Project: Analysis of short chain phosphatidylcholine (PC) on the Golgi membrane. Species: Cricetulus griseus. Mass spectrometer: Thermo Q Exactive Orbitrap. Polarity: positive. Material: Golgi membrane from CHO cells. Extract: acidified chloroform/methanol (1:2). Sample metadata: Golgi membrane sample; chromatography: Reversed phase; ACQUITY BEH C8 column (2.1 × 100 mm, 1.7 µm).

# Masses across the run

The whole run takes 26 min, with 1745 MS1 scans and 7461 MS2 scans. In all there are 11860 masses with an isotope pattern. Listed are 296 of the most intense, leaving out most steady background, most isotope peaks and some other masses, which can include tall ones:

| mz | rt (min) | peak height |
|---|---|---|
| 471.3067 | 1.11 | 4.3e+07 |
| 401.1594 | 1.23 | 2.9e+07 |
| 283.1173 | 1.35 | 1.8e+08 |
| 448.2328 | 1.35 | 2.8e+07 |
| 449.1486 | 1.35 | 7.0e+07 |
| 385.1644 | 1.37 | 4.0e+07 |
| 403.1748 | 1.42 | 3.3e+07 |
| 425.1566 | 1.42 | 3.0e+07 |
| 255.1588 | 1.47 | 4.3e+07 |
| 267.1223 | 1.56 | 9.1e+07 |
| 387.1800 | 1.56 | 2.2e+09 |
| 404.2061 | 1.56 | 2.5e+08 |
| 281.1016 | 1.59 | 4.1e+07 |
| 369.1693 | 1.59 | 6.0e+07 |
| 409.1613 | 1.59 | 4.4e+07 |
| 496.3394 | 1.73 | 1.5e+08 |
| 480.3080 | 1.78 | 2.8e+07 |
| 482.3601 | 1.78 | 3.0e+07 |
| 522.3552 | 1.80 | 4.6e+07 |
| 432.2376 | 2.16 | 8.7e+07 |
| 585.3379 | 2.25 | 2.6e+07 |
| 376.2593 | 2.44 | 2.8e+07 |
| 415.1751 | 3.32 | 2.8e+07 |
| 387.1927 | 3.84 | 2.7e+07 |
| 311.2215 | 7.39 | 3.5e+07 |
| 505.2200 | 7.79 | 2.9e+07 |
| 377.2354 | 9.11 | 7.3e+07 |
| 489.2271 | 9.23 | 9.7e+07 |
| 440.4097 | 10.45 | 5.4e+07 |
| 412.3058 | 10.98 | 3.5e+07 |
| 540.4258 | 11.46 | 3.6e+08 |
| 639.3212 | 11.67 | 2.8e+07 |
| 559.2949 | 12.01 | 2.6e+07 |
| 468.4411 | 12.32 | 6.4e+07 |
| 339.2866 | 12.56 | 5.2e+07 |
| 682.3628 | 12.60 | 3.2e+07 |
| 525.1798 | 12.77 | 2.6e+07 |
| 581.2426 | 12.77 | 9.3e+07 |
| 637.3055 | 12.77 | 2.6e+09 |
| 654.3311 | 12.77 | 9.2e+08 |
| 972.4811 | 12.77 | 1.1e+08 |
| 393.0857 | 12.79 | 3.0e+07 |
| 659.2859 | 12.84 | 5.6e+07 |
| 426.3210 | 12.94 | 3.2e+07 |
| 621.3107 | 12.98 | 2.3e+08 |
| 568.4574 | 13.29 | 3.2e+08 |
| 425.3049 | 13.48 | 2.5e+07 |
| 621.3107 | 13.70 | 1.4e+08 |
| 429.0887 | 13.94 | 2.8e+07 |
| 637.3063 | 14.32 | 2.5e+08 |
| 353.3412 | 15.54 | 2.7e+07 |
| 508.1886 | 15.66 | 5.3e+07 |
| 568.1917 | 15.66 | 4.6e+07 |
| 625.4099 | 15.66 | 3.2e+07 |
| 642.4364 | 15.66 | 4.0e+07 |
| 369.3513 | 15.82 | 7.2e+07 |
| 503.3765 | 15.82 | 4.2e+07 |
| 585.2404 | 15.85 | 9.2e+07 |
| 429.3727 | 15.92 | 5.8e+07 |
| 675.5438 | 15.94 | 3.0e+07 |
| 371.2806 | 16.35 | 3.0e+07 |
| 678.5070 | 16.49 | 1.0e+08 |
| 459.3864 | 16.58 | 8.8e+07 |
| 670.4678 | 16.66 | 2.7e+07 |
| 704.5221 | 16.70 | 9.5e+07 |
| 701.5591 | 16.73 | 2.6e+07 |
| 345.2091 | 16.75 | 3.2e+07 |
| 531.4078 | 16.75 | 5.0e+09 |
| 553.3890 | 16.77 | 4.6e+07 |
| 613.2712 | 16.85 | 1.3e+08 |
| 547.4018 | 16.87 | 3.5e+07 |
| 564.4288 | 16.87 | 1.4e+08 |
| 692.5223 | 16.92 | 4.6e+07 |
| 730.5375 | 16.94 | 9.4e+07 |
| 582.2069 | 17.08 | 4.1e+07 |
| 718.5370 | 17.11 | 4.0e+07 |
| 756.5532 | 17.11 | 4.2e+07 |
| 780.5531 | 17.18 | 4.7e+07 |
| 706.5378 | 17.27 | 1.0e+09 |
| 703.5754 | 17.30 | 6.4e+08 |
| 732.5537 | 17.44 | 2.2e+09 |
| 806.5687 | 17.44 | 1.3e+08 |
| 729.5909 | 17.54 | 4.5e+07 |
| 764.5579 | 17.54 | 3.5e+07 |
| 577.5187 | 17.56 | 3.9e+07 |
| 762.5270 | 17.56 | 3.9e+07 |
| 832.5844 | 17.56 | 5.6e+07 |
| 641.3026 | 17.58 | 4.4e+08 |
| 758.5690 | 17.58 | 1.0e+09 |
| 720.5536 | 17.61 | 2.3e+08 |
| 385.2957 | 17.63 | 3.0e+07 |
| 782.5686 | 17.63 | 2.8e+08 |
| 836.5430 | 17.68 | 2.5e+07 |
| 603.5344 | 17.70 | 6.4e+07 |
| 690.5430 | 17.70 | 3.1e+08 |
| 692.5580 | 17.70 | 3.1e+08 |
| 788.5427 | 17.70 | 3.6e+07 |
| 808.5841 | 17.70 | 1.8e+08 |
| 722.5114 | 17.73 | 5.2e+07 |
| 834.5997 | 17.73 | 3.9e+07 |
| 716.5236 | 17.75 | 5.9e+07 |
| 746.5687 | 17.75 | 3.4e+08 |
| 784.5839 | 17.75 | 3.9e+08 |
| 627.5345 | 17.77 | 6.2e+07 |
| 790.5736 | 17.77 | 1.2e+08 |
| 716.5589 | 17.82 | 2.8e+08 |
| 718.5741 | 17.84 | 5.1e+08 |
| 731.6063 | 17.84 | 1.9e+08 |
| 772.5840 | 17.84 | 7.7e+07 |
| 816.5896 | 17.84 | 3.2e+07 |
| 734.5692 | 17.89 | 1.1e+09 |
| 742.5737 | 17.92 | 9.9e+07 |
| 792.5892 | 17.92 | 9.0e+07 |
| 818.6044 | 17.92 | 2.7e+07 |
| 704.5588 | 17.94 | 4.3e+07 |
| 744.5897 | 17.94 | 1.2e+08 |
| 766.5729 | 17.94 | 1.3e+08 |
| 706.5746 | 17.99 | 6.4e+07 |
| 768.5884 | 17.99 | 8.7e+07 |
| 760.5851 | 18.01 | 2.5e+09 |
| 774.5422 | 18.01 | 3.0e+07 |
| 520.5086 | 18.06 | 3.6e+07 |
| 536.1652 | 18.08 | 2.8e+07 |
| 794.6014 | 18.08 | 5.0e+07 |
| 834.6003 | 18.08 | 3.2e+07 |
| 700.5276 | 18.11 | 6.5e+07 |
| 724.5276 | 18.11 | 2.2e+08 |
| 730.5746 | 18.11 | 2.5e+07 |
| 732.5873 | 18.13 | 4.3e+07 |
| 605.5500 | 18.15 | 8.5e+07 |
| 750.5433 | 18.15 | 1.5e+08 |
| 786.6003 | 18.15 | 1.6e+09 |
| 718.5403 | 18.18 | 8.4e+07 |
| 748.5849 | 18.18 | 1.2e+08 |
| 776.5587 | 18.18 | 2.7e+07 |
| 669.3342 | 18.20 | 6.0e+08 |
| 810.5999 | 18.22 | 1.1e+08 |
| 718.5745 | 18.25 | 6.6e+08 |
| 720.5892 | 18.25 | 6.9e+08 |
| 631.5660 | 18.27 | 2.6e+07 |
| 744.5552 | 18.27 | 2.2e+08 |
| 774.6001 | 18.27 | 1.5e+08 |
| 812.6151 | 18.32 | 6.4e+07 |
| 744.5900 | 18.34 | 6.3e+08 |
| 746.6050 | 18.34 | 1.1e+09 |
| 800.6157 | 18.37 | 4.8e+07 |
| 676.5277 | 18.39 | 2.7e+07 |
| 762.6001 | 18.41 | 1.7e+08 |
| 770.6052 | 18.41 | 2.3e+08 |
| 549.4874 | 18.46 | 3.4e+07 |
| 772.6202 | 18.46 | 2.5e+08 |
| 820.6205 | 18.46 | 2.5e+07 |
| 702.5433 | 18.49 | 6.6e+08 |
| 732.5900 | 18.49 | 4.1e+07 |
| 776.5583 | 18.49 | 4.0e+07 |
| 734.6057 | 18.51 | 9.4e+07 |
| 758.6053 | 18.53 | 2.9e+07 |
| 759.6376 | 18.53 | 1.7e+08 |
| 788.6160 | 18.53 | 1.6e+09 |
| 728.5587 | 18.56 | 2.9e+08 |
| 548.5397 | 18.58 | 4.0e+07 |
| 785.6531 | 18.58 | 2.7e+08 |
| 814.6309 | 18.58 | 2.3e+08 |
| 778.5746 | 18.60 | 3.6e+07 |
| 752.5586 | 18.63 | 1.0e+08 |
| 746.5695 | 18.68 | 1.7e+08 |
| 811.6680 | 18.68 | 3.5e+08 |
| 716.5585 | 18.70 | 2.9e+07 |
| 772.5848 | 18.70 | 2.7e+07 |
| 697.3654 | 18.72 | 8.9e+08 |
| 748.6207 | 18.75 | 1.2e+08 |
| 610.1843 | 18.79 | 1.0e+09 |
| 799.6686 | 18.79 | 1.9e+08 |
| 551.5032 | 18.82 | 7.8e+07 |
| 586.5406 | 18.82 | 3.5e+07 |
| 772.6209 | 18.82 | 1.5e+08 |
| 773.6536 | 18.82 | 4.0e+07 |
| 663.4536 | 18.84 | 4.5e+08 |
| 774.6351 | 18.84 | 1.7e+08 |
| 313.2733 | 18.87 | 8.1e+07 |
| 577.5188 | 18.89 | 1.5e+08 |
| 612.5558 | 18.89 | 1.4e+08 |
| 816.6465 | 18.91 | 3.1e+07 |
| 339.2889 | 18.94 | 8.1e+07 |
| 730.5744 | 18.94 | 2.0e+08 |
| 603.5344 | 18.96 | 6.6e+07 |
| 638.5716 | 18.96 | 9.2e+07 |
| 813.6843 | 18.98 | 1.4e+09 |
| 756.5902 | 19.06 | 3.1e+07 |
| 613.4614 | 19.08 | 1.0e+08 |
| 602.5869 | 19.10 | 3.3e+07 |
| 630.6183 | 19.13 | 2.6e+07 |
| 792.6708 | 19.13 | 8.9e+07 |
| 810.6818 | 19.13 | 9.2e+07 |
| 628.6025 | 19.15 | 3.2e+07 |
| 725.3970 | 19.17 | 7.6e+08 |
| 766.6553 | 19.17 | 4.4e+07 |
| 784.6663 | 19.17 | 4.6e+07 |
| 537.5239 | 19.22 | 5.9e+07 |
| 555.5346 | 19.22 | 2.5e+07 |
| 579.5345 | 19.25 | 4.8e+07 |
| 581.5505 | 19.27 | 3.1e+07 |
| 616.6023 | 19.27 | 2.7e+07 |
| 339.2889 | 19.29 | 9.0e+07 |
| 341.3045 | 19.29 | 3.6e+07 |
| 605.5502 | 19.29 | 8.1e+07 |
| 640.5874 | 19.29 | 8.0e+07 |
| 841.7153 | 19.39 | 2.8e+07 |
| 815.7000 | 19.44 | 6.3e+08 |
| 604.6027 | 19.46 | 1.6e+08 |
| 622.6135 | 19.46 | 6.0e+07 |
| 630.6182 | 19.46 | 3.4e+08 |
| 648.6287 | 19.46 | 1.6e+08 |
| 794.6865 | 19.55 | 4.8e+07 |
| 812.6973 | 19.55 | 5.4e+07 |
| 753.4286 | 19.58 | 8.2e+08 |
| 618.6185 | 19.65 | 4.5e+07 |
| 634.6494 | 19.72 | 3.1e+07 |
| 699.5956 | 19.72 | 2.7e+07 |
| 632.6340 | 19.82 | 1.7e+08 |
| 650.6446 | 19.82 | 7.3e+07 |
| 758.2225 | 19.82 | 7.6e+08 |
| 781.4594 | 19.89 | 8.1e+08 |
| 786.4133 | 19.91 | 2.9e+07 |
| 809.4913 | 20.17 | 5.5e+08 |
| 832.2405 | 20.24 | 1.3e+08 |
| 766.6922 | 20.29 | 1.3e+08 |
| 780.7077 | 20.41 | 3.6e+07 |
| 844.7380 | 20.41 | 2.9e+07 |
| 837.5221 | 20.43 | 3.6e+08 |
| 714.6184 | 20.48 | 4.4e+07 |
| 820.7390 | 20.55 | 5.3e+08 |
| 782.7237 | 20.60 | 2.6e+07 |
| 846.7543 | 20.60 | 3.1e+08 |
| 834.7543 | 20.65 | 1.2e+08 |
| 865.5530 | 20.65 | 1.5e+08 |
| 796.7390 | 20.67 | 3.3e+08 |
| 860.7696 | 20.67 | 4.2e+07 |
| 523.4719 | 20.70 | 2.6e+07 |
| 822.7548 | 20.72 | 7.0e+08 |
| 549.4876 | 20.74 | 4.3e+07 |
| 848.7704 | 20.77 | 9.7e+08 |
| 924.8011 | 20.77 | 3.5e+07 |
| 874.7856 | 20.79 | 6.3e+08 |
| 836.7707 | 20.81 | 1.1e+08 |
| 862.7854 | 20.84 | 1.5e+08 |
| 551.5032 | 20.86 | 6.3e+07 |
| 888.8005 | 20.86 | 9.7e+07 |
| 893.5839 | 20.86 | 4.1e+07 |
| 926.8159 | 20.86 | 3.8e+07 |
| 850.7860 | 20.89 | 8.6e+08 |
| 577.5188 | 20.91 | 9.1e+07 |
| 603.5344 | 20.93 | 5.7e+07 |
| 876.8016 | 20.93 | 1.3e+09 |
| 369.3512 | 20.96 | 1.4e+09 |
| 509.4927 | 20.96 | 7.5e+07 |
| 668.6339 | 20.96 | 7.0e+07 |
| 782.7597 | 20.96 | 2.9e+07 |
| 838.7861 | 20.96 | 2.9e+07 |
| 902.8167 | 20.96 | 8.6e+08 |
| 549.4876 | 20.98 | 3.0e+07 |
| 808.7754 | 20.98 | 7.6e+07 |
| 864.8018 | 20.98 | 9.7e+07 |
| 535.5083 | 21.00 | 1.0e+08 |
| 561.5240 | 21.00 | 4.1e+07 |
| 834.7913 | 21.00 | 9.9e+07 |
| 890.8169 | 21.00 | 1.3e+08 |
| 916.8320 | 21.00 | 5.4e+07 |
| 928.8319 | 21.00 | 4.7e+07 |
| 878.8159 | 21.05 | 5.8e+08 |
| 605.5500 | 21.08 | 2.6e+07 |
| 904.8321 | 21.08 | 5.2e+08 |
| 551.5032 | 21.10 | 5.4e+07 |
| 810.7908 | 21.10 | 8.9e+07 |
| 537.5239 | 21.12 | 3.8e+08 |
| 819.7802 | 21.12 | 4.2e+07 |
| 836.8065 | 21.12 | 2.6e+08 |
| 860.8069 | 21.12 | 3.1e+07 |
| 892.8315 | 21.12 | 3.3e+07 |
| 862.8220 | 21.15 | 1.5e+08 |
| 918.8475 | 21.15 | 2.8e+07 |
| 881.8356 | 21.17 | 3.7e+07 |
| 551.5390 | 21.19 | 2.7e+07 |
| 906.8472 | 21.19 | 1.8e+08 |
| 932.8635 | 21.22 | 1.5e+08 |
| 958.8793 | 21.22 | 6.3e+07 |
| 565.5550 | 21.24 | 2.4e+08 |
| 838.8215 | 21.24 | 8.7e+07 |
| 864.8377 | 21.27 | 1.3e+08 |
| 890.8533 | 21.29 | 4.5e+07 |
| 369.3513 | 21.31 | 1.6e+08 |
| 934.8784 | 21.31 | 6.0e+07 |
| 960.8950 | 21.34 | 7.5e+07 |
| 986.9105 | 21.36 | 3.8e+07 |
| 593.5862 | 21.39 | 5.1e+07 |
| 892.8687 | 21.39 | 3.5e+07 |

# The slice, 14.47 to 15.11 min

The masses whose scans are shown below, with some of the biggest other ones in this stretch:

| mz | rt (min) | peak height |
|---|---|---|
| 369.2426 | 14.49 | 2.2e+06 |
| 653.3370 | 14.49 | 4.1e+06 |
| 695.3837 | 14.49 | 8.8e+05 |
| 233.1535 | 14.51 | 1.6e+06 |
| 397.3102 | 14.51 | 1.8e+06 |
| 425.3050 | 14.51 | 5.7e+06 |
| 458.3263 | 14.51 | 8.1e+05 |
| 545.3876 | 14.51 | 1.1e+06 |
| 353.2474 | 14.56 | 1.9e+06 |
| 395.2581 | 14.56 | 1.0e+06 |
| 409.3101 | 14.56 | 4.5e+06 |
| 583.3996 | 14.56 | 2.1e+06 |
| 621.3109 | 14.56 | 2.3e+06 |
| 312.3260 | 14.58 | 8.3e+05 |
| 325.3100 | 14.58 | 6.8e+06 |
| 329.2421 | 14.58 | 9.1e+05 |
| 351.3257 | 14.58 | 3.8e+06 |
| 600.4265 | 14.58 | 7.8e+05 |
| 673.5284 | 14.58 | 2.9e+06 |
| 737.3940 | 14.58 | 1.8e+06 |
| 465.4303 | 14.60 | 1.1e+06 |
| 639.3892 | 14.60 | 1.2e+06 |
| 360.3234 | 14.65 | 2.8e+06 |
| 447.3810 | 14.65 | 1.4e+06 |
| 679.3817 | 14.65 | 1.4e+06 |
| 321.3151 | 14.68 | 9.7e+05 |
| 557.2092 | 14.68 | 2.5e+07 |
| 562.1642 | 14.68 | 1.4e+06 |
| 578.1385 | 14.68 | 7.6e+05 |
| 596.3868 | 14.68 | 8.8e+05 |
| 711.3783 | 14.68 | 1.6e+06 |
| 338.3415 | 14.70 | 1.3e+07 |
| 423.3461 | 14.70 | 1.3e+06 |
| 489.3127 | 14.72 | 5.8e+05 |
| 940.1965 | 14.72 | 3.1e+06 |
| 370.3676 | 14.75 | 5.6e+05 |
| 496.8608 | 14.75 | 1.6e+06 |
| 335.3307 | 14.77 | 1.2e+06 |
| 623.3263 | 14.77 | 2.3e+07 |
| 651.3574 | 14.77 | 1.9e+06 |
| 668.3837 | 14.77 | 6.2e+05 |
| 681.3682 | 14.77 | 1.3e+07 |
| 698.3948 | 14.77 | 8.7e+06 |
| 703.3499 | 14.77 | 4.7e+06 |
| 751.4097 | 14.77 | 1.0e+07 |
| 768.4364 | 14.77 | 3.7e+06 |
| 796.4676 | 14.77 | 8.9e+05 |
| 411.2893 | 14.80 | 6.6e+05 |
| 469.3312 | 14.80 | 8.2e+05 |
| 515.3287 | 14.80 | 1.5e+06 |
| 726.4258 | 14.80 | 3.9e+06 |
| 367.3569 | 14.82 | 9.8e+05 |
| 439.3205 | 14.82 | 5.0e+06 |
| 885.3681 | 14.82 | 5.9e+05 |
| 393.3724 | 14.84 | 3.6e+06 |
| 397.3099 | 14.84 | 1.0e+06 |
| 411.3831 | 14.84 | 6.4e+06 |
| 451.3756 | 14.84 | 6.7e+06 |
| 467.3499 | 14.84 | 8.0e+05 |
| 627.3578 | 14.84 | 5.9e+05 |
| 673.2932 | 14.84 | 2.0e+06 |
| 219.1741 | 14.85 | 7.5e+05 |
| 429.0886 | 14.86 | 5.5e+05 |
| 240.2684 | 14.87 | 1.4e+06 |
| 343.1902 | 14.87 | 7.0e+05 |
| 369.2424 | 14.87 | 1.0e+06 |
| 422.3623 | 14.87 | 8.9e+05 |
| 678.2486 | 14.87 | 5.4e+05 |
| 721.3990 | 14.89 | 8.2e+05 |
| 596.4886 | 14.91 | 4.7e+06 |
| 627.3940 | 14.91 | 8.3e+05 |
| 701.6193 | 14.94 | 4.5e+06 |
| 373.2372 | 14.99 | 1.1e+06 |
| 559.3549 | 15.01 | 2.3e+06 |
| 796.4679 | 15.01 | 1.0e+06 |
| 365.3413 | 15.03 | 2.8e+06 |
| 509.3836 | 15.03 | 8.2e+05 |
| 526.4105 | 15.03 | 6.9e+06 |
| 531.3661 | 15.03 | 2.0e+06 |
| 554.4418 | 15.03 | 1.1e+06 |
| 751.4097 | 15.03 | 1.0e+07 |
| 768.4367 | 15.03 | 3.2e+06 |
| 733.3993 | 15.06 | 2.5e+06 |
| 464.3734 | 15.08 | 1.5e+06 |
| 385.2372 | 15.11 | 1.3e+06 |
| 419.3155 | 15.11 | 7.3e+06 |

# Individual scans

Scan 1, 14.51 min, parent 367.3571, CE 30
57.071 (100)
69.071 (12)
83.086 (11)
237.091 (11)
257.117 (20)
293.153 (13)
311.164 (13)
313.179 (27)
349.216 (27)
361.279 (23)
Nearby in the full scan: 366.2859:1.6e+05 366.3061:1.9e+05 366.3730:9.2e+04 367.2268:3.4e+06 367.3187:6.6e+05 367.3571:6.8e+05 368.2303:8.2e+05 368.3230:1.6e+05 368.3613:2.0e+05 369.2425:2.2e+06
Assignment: Likely formula C24H46O2 ([M+H]+, ion C24H47O2+).
Peaks: 57.071 = C4H9+; 69.071 = C5H9+; 83.086 = C6H11+

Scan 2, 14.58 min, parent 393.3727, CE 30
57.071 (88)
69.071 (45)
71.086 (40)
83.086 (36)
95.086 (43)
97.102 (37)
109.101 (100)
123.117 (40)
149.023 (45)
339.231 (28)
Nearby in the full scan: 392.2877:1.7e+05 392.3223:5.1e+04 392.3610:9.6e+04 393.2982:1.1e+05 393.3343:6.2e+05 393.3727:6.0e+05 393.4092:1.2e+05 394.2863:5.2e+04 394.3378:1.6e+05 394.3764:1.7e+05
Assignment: A weak lead: FA 26:2, C26H48O2, [M+H]+. The spectrum may be mixed.
Peaks: 57.071 = C4H9+; 69.071 = C5H9+; 71.086 = C5H11+; 83.086 = C6H11+; 95.086 = C7H11+; 97.102 = C7H13+; 109.101 = C8H13+

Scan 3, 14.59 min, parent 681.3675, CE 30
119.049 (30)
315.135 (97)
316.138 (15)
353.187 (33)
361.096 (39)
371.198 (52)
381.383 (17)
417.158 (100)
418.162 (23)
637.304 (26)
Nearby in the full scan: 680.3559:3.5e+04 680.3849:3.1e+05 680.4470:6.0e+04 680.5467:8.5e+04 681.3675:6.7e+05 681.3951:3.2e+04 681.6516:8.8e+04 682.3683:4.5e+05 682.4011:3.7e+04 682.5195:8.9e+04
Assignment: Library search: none. No confident formula.

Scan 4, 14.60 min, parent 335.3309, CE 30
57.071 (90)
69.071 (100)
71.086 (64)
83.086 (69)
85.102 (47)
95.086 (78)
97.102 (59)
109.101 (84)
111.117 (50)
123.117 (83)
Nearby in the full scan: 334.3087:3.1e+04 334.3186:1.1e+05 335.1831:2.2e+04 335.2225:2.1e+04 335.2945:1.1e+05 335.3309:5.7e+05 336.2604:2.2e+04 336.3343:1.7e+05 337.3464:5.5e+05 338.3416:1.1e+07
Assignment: Composition C23H43O+; not identified further.
Peaks: 57.071 = C4H9+; 69.071 = C5H9+; 71.086 = C5H11+; 83.086 = C6H11+; 85.102 = C6H13+; 95.086 = C7H11+; 97.102 = C7H13+; 109.101 = C8H13+; 111.117 = C8H15+

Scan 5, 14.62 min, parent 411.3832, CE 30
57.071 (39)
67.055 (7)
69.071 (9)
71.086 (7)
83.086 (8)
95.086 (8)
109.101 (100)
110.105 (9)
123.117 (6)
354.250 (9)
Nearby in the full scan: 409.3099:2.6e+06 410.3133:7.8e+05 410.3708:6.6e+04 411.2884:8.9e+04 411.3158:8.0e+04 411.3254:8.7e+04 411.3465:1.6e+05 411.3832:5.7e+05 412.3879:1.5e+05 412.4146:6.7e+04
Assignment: Best ion formula, uncertain: C26H51O3+.
Peaks: 57.071 = C4H9+; 67.055 = C5H7+; 69.071 = C5H9+; 71.086 = C5H11+; 83.086 = C6H11+; 95.086 = C7H11+; 109.101 = C8H13+

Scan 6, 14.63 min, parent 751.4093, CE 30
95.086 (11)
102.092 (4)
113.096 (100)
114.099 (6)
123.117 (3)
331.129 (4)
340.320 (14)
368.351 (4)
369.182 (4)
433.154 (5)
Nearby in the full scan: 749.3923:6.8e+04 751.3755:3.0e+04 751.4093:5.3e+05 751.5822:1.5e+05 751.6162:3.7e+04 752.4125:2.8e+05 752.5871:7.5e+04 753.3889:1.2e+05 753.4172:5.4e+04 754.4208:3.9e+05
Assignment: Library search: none. No confident formula. Low-mass fragments fit 113.096 C7H13O+, 95.086 C7H11+.

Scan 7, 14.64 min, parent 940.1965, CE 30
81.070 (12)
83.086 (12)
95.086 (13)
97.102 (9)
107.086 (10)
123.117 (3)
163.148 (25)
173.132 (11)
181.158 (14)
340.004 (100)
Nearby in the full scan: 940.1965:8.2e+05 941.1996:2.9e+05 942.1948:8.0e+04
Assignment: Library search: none. No confident formula. Low-mass fragments fit 173.132 C13H17+, 163.148 C12H19+, 107.086 C8H11+, 97.102 C7H13+, 95.086 C7H11+, 83.086 C6H11+, 81.070 C6H9+.

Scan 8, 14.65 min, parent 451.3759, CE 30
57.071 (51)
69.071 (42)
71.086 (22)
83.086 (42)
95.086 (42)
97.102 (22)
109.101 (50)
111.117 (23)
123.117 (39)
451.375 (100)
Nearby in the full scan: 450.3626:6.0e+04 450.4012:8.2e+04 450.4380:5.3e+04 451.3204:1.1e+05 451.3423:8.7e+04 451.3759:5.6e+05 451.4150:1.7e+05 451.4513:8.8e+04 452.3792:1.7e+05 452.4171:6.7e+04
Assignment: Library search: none. No confident formula. Low-mass fragments fit 111.117 C8H15+, 109.101 C8H13+, 97.102 C7H13+, 95.086 C7H11+, 83.086 C6H11+, 71.086 C5H11+, 69.071 C5H9+.

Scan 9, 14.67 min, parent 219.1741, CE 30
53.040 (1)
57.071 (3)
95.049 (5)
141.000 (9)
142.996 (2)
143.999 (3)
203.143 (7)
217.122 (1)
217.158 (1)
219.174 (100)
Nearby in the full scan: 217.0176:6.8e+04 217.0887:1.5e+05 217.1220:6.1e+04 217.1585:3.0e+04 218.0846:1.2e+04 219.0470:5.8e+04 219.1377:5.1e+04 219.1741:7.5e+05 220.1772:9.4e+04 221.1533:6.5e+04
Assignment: Best ion formula, uncertain: C15H23O+.

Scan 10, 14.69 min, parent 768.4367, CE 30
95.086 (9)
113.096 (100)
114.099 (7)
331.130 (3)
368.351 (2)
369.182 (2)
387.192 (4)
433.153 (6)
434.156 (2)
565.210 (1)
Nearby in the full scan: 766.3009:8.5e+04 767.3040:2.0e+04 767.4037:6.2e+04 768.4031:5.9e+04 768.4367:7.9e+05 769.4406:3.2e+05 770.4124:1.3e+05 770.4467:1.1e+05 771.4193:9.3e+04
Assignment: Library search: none. No confident formula. Low-mass fragments fit 113.096 C7H13O+, 95.086 C7H11+.

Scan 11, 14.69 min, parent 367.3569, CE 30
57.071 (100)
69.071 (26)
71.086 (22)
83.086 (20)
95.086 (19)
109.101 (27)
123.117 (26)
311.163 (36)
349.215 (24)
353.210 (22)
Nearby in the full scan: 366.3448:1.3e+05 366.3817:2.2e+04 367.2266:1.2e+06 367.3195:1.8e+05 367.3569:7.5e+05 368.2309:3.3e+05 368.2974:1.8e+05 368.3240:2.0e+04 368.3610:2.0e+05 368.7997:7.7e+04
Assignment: Likely formula C24H46O2 ([M+H]+, ion C24H47O2+).
Peaks: 57.071 = C4H9+; 69.071 = C5H9+; 71.086 = C5H11+; 83.086 = C6H11+; 95.086 = C7H11+; 109.101 = C8H13+

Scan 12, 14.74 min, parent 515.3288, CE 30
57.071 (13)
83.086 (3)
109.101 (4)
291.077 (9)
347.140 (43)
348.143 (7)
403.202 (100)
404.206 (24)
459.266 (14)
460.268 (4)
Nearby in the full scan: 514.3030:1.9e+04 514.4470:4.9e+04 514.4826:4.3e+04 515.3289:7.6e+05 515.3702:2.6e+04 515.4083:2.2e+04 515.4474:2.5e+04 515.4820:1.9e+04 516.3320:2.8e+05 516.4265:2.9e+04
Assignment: Likely formula C31H47O4P ([M+H]+, ion C31H48O4P+).

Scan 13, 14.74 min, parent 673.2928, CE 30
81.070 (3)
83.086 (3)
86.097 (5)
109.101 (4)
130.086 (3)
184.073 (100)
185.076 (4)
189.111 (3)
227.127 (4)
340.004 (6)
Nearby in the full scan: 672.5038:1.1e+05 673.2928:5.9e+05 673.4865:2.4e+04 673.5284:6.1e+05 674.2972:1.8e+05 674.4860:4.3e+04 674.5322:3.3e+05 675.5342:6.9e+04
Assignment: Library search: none. Formula candidates: C29H45N4O14+, score 0.20. Low-mass fragments fit 86.097 C5H12N+. The spectrum may be mixed.

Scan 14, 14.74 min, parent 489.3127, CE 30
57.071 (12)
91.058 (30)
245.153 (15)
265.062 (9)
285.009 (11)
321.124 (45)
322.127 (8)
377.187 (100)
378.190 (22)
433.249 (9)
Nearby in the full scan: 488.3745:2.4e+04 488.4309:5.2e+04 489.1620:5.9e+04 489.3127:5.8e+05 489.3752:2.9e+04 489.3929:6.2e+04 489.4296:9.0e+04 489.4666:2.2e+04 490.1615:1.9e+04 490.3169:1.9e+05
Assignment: Best ion formula, uncertain: C29H46O4P+. The call may need more than this one scan.

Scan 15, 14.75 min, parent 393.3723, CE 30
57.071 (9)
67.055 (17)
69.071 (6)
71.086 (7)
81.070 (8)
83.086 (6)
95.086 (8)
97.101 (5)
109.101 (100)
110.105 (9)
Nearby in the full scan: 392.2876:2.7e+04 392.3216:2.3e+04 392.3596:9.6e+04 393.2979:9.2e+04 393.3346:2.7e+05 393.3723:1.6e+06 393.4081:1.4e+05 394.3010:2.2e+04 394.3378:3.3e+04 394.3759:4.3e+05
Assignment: Best ion formula, uncertain: C26H49O2+. A better scan would help confirm this.
Peaks: 57.071 = C4H9+; 67.055 = C5H7+; 69.071 = C5H9+; 71.086 = C5H11+; 81.070 = C6H9+; 83.086 = C6H11+; 95.086 = C7H11+; 97.101 = C7H13+; 109.101 = C8H13+

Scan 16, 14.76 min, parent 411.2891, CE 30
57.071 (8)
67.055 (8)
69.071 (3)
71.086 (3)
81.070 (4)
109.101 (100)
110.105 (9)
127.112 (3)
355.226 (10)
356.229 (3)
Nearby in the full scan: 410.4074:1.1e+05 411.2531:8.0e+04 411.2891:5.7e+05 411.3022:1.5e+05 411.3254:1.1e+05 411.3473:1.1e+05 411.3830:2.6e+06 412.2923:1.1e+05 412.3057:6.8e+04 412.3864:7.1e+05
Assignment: Best ion formula, uncertain: C27H39O3+. The spectrum may be mixed.
Peaks: 57.071 = C4H9+; 67.055 = C5H7+; 109.101 = C8H13+

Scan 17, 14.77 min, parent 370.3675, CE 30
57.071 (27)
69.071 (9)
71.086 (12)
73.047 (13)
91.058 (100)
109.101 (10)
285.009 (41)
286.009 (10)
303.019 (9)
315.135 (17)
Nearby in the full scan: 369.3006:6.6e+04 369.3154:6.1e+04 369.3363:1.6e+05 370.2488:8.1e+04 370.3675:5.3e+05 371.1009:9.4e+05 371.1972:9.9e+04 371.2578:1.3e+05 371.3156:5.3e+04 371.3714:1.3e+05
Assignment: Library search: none. No confident formula. Low-mass fragments fit 109.101 C8H13+, 71.086 C5H11+, 69.071 C5H9+. The spectrum may be mixed.

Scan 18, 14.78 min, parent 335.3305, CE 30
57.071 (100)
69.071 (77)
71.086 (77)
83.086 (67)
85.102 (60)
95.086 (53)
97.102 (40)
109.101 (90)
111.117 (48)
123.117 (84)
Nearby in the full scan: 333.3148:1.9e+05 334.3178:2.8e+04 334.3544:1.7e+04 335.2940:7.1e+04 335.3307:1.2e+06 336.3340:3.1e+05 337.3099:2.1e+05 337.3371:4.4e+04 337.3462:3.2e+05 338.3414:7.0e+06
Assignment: Composition C23H43O+; not identified further.
Peaks: 57.071 = C4H9+; 69.071 = C5H9+; 71.086 = C5H11+; 83.086 = C6H11+; 85.102 = C6H13+; 95.086 = C7H11+; 97.102 = C7H13+; 109.101 = C8H13+; 111.117 = C8H15+

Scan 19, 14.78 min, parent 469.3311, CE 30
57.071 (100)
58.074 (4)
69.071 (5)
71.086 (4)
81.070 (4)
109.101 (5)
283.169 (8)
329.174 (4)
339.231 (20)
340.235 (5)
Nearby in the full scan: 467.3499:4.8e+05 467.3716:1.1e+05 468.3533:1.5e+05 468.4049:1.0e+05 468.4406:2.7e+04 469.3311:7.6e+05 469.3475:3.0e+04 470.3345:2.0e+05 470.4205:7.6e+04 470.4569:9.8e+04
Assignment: Best ion formula, uncertain: C30H45O4+.
Peaks: 57.071 = C4H9+; 69.071 = C5H9+; 109.101 = C8H13+; 283.169 = C19H23O2+; 339.231 = C23H31O2+

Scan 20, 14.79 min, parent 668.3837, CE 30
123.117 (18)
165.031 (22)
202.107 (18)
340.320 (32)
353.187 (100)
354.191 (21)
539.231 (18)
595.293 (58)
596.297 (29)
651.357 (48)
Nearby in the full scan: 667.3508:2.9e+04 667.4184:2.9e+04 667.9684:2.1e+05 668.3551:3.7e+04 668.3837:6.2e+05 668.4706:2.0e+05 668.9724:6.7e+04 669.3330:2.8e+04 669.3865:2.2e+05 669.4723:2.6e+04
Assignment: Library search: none. No confident formula.

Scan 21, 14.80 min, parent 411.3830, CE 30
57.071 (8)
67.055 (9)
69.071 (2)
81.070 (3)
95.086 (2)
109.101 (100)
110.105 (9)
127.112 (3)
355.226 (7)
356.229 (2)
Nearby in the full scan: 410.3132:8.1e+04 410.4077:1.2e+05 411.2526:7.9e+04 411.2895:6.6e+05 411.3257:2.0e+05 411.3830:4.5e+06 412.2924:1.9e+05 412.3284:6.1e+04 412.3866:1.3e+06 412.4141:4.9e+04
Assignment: Composition C26H51O3+; not identified further. Likely class: Fatty Acyls.
Peaks: 57.071 = C4H9+; 67.055 = C5H7+; 109.101 = C8H13+

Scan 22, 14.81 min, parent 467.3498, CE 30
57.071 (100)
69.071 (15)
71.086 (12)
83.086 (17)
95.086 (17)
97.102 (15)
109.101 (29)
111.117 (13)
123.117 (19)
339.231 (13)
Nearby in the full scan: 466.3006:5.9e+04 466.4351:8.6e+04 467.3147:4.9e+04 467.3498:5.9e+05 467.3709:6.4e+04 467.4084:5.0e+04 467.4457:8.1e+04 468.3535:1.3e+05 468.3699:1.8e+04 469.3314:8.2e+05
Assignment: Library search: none. No confident formula. Low-mass fragments fit 111.117 C8H15+, 109.101 C8H13+, 97.102 C7H13+, 95.086 C7H11+, 83.086 C6H11+, 71.086 C5H11+, 69.071 C5H9+.

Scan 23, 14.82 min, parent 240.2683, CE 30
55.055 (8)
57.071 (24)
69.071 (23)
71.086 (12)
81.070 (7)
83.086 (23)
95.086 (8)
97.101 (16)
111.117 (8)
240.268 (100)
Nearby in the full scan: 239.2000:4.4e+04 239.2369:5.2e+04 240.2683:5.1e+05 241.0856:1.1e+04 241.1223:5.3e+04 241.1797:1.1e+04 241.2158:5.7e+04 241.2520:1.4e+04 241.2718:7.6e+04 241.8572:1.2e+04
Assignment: Composition C16H34N+; not identified further.
Peaks: 55.055 = C4H7+; 57.071 = C4H9+; 69.071 = C5H9+; 71.086 = C5H11+; 81.070 = C6H9+; 83.086 = C6H11+; 95.086 = C7H11+; 97.101 = C7H13+; 111.117 = C8H15+; 240.268 = C16H34N+ precursor

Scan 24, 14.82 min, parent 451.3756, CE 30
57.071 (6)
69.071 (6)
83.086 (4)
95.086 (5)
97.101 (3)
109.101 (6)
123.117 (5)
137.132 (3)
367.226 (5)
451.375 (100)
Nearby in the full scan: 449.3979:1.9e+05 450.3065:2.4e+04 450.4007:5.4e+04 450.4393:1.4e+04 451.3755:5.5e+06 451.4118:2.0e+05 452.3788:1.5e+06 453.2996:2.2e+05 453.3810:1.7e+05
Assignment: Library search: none. No confident formula. Low-mass fragments fit 137.132 C10H17+, 109.101 C8H13+, 97.101 C7H13+, 95.086 C7H11+, 83.086 C6H11+, 69.071 C5H9+.

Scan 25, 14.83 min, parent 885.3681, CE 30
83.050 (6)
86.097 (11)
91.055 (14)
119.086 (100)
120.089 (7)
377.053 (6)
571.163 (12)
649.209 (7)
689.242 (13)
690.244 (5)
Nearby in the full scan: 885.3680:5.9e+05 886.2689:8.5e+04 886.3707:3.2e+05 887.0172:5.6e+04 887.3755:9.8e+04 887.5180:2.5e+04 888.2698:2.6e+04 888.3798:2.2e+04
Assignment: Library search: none. No confident formula. Low-mass fragments fit 119.086 C9H11+, 91.055 C7H7+, 86.097 C5H12N+, 83.050 C5H7O+.

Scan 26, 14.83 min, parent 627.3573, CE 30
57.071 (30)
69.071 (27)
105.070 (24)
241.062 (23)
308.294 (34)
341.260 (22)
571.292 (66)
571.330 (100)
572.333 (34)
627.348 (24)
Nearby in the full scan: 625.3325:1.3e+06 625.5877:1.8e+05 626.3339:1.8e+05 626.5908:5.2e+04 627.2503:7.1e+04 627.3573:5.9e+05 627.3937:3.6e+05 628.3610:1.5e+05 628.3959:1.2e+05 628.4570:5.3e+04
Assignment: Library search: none. No confident formula. Low-mass fragments fit 105.070 C8H9+, 69.071 C5H9+.

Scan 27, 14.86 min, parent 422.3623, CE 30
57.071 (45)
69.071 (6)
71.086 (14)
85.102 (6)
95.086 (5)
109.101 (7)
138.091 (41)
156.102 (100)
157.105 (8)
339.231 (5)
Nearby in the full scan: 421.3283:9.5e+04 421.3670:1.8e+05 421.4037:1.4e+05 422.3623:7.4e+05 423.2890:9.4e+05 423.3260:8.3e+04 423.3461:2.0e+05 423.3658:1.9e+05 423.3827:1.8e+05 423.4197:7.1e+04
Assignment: Composition C26H48NO3+; not identified further.
Peaks: 57.071 = C4H9+; 69.071 = C5H9+; 71.086 = C5H11+; 85.102 = C6H13+; 95.086 = C7H11+; 109.101 = C8H13+; 138.091 = C8H12NO+; 156.102 = C8H14NO2+

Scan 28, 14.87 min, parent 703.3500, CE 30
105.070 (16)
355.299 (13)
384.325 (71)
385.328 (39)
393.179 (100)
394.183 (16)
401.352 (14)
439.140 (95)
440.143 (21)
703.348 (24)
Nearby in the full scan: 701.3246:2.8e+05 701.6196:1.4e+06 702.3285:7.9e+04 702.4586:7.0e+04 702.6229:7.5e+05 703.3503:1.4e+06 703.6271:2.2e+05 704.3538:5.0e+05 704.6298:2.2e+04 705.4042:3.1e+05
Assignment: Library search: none. No confident formula. Low-mass fragments fit 105.070 C8H9+.

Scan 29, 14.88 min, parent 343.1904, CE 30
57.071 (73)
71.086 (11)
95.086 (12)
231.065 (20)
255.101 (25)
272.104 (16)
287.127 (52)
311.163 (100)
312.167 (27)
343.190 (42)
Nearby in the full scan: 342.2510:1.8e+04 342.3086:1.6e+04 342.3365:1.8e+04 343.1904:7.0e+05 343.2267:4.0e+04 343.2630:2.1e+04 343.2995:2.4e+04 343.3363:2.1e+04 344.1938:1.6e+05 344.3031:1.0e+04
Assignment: Likely formula C21H26O4 ([M+H]+, ion C21H27O4+).
Peaks: 57.071 = C4H9+; 71.086 = C5H11+; 95.086 = C7H11+; 231.065 = C13H11O4+; 272.104 = C16H16O4+•; 287.127 = C17H19O4+ (C4H8 lost); 343.190 = C21H27O4+ precursor
Ranked candidates for C21H26O4 [M+H]+: 33% COc1cc(C2=CC(=O)C=C(C(C)(C)C)C2=O)c(O)c(C(C)(C)C)c1; 17% COC1=CC(=O)C(c2cc(C(C)(C)C)c(O)c(C(C)(C)C)c2)=CC1=O; 8% COC1=CC(=O)C=C(c2cc(C(C)(C)C)c(O)c(C(C)(C)C)c2)C1=O; 5% COC1=C(c2cc(C(C)(C)C)c(O)c(C(C)(C)C)c2)C(=O)C=CC1=O; 37% other

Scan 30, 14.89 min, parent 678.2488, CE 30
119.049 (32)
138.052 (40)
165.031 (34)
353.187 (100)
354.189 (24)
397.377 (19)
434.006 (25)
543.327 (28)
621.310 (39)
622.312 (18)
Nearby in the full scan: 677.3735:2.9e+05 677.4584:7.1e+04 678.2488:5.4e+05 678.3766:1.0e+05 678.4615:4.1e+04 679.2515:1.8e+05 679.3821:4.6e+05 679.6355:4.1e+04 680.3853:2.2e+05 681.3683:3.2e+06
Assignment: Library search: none. No confident formula.

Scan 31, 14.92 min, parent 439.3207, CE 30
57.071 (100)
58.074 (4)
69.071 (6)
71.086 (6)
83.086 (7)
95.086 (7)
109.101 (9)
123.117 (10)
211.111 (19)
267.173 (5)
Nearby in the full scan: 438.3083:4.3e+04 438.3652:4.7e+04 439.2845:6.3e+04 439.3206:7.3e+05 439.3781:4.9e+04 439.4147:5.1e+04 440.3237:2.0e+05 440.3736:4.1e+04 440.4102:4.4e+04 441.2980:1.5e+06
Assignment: Best ion formula, uncertain: C29H43O3+.
Peaks: 57.071 = C4H9+; 69.071 = C5H9+; 71.086 = C5H11+; 83.086 = C6H11+; 95.086 = C7H11+; 109.101 = C8H13+; 211.111 = C15H15O+

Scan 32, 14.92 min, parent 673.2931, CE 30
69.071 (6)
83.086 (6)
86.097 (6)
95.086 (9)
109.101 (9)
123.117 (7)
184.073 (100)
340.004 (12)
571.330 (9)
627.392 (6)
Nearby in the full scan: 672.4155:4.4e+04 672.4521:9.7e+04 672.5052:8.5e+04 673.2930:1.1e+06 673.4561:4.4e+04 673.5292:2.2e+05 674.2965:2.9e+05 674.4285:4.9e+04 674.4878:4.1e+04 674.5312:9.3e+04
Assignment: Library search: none. Formula candidates: C29H45N4O14+, score 0.16. Low-mass fragments fit 109.101 C8H13+, 95.086 C7H11+, 86.097 C5H12N+, 83.086 C6H11+, 69.071 C5H9+.

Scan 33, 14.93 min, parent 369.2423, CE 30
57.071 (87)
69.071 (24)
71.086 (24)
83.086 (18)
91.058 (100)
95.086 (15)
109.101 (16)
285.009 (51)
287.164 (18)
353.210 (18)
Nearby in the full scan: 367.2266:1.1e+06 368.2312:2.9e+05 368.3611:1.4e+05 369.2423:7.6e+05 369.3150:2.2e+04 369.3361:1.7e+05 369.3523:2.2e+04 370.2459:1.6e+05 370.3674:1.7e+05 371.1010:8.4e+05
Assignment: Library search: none. No confident formula. Low-mass fragments fit 109.101 C8H13+, 95.086 C7H11+, 83.086 C6H11+, 71.086 C5H11+, 69.071 C5H9+.

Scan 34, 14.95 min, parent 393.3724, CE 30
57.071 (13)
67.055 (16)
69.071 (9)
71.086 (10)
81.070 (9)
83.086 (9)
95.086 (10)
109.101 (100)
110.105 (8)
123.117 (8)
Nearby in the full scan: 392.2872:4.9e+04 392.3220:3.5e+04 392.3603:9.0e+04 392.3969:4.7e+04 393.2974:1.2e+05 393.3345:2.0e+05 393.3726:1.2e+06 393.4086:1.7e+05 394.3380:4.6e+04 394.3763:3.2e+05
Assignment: Composition C26H49O2+; not identified further.
Peaks: 57.071 = C4H9+; 67.055 = C5H7+; 69.071 = C5H9+; 71.086 = C5H11+; 81.070 = C6H9+; 83.086 = C6H11+; 95.086 = C7H11+; 109.101 = C8H13+

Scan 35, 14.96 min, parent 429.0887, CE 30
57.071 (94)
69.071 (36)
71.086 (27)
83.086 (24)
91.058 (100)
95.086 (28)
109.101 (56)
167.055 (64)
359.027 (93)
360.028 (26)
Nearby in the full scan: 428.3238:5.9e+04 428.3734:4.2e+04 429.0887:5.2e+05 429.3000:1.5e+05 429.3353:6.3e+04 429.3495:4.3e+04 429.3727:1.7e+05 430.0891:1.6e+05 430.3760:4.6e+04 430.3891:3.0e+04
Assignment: Reads as metal adduct ion. The spectrum may be mixed.

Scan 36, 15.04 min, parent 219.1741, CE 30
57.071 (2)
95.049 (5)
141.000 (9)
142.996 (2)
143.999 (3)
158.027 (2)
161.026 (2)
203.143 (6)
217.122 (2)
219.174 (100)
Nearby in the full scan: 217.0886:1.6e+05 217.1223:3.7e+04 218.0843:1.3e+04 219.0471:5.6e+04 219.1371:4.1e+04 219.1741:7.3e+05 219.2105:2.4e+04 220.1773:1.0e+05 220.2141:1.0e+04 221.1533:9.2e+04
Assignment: Best ion formula, uncertain: C15H23O+.

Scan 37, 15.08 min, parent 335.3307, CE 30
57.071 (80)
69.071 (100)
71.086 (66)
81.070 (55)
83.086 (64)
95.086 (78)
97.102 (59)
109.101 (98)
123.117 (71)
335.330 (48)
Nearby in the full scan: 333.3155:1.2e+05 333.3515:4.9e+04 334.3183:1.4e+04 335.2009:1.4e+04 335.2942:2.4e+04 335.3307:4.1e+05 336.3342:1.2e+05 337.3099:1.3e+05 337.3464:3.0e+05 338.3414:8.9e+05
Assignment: Composition C23H43O+; not identified further.
Peaks: 57.071 = C4H9+; 69.071 = C5H9+; 71.086 = C5H11+; 81.070 = C6H9+; 83.086 = C6H11+; 95.086 = C7H11+; 97.102 = C7H13+; 109.101 = C8H13+; 335.330 = C23H43O+ precursor

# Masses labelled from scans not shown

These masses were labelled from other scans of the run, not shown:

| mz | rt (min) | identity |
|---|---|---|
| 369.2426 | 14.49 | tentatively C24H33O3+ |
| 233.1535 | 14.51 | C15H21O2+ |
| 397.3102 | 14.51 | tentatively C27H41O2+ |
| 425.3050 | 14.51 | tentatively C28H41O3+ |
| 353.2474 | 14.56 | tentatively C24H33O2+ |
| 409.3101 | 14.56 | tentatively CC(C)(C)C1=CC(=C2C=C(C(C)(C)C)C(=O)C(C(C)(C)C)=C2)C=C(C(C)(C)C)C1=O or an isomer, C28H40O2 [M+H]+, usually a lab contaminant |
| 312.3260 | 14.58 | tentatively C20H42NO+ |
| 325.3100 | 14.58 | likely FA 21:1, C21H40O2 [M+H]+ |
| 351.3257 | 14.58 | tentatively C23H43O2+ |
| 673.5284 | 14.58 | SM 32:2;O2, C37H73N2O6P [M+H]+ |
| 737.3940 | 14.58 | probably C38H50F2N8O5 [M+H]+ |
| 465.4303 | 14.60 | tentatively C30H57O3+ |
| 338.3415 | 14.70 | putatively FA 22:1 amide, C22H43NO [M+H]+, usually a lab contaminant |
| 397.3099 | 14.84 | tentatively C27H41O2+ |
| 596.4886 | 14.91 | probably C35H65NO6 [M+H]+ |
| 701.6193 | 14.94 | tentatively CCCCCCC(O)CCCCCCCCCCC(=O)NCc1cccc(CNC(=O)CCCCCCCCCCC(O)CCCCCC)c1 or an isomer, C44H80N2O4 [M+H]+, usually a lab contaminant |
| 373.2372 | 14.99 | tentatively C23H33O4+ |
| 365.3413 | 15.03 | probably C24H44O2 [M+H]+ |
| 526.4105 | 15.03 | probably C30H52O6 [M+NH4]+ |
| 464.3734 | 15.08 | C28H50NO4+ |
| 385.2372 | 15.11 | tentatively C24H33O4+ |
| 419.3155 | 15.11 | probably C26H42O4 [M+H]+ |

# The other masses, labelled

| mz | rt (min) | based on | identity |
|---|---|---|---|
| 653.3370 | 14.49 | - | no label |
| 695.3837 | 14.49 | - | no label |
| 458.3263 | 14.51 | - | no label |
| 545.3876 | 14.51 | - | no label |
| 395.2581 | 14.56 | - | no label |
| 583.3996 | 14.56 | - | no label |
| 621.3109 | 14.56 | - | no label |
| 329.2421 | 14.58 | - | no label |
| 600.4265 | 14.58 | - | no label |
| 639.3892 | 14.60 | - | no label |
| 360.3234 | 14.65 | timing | probably [M+Na]+ of the molecule that gives 338.3415 (putatively FA 22:1 amide), usually a lab contaminant |
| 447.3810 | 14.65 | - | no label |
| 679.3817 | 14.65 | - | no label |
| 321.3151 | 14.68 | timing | probably [M+H-NH3]+ of the molecule that gives 338.3415 (putatively FA 22:1 amide), usually a lab contaminant |
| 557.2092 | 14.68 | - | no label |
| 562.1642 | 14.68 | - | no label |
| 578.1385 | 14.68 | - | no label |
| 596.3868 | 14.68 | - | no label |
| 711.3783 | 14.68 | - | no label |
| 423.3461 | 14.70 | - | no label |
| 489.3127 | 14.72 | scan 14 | tentatively C29H46O4P+ |
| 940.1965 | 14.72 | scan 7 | no label |
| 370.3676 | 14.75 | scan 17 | no label |
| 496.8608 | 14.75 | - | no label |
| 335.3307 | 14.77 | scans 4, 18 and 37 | C23H43O+ |
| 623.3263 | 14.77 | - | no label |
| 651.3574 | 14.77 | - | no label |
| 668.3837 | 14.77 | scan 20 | no label |
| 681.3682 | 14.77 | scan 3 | no label |
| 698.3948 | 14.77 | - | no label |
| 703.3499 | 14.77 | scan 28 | no label |
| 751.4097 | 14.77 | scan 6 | no label |
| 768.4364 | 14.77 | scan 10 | no label |
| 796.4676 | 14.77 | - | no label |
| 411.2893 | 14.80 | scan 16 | tentatively C27H39O3+ (the spectrum may be mixed) |
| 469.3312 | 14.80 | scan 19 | tentatively C30H45O4+ |
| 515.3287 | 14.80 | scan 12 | probably C31H47O4P [M+H]+ |
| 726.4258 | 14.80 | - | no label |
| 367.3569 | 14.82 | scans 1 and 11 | probably C24H46O2 [M+H]+ |
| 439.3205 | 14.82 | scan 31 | tentatively C29H43O3+ |
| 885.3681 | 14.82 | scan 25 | no label |
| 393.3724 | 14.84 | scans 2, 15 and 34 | tentatively FA 26:2, C26H48O2 [M+H]+ (the spectrum may be mixed) |
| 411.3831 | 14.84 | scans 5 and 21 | tentatively C26H51O3+ |
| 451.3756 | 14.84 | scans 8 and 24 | no label |
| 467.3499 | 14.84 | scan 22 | no label |
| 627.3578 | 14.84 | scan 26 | no label |
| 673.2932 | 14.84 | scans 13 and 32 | no label |
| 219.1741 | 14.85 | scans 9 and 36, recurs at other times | tentatively C15H23O+ (perhaps background, or a peak's tail) |
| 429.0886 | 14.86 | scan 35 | probably a metal adduct ion |
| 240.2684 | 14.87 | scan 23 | C16H34N+ |
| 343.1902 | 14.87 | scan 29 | probably C21H26O4 [M+H]+ |
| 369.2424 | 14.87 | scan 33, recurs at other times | no label (perhaps background, or a peak's tail) |
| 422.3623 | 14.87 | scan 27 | C26H48NO3+ |
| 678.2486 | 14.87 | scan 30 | no label |
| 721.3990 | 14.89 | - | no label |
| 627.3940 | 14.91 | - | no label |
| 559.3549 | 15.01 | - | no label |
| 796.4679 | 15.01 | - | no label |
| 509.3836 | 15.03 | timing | probably [M+H]+ of the molecule that gives 526.4105 (C30H52O6) |
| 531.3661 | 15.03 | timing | probably [M+Na]+ of the molecule that gives 526.4105 (C30H52O6) |
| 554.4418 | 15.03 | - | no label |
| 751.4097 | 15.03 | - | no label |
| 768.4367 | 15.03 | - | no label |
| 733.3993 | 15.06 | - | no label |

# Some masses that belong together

- At 14.70 min, 3 masses probably come from one molecule, putatively FA 22:1 amide (C22H43NO), usually a lab contaminant: 338.3415 [M+H]+, 360.3234 [M+Na]+ and 321.3151 [M+H-NH3]+.
- At 15.03 min, 3 masses probably come from one molecule, C30H52O6: 526.4105 [M+NH4]+, 509.3836 [M+H]+ and 531.3661 [M+Na]+.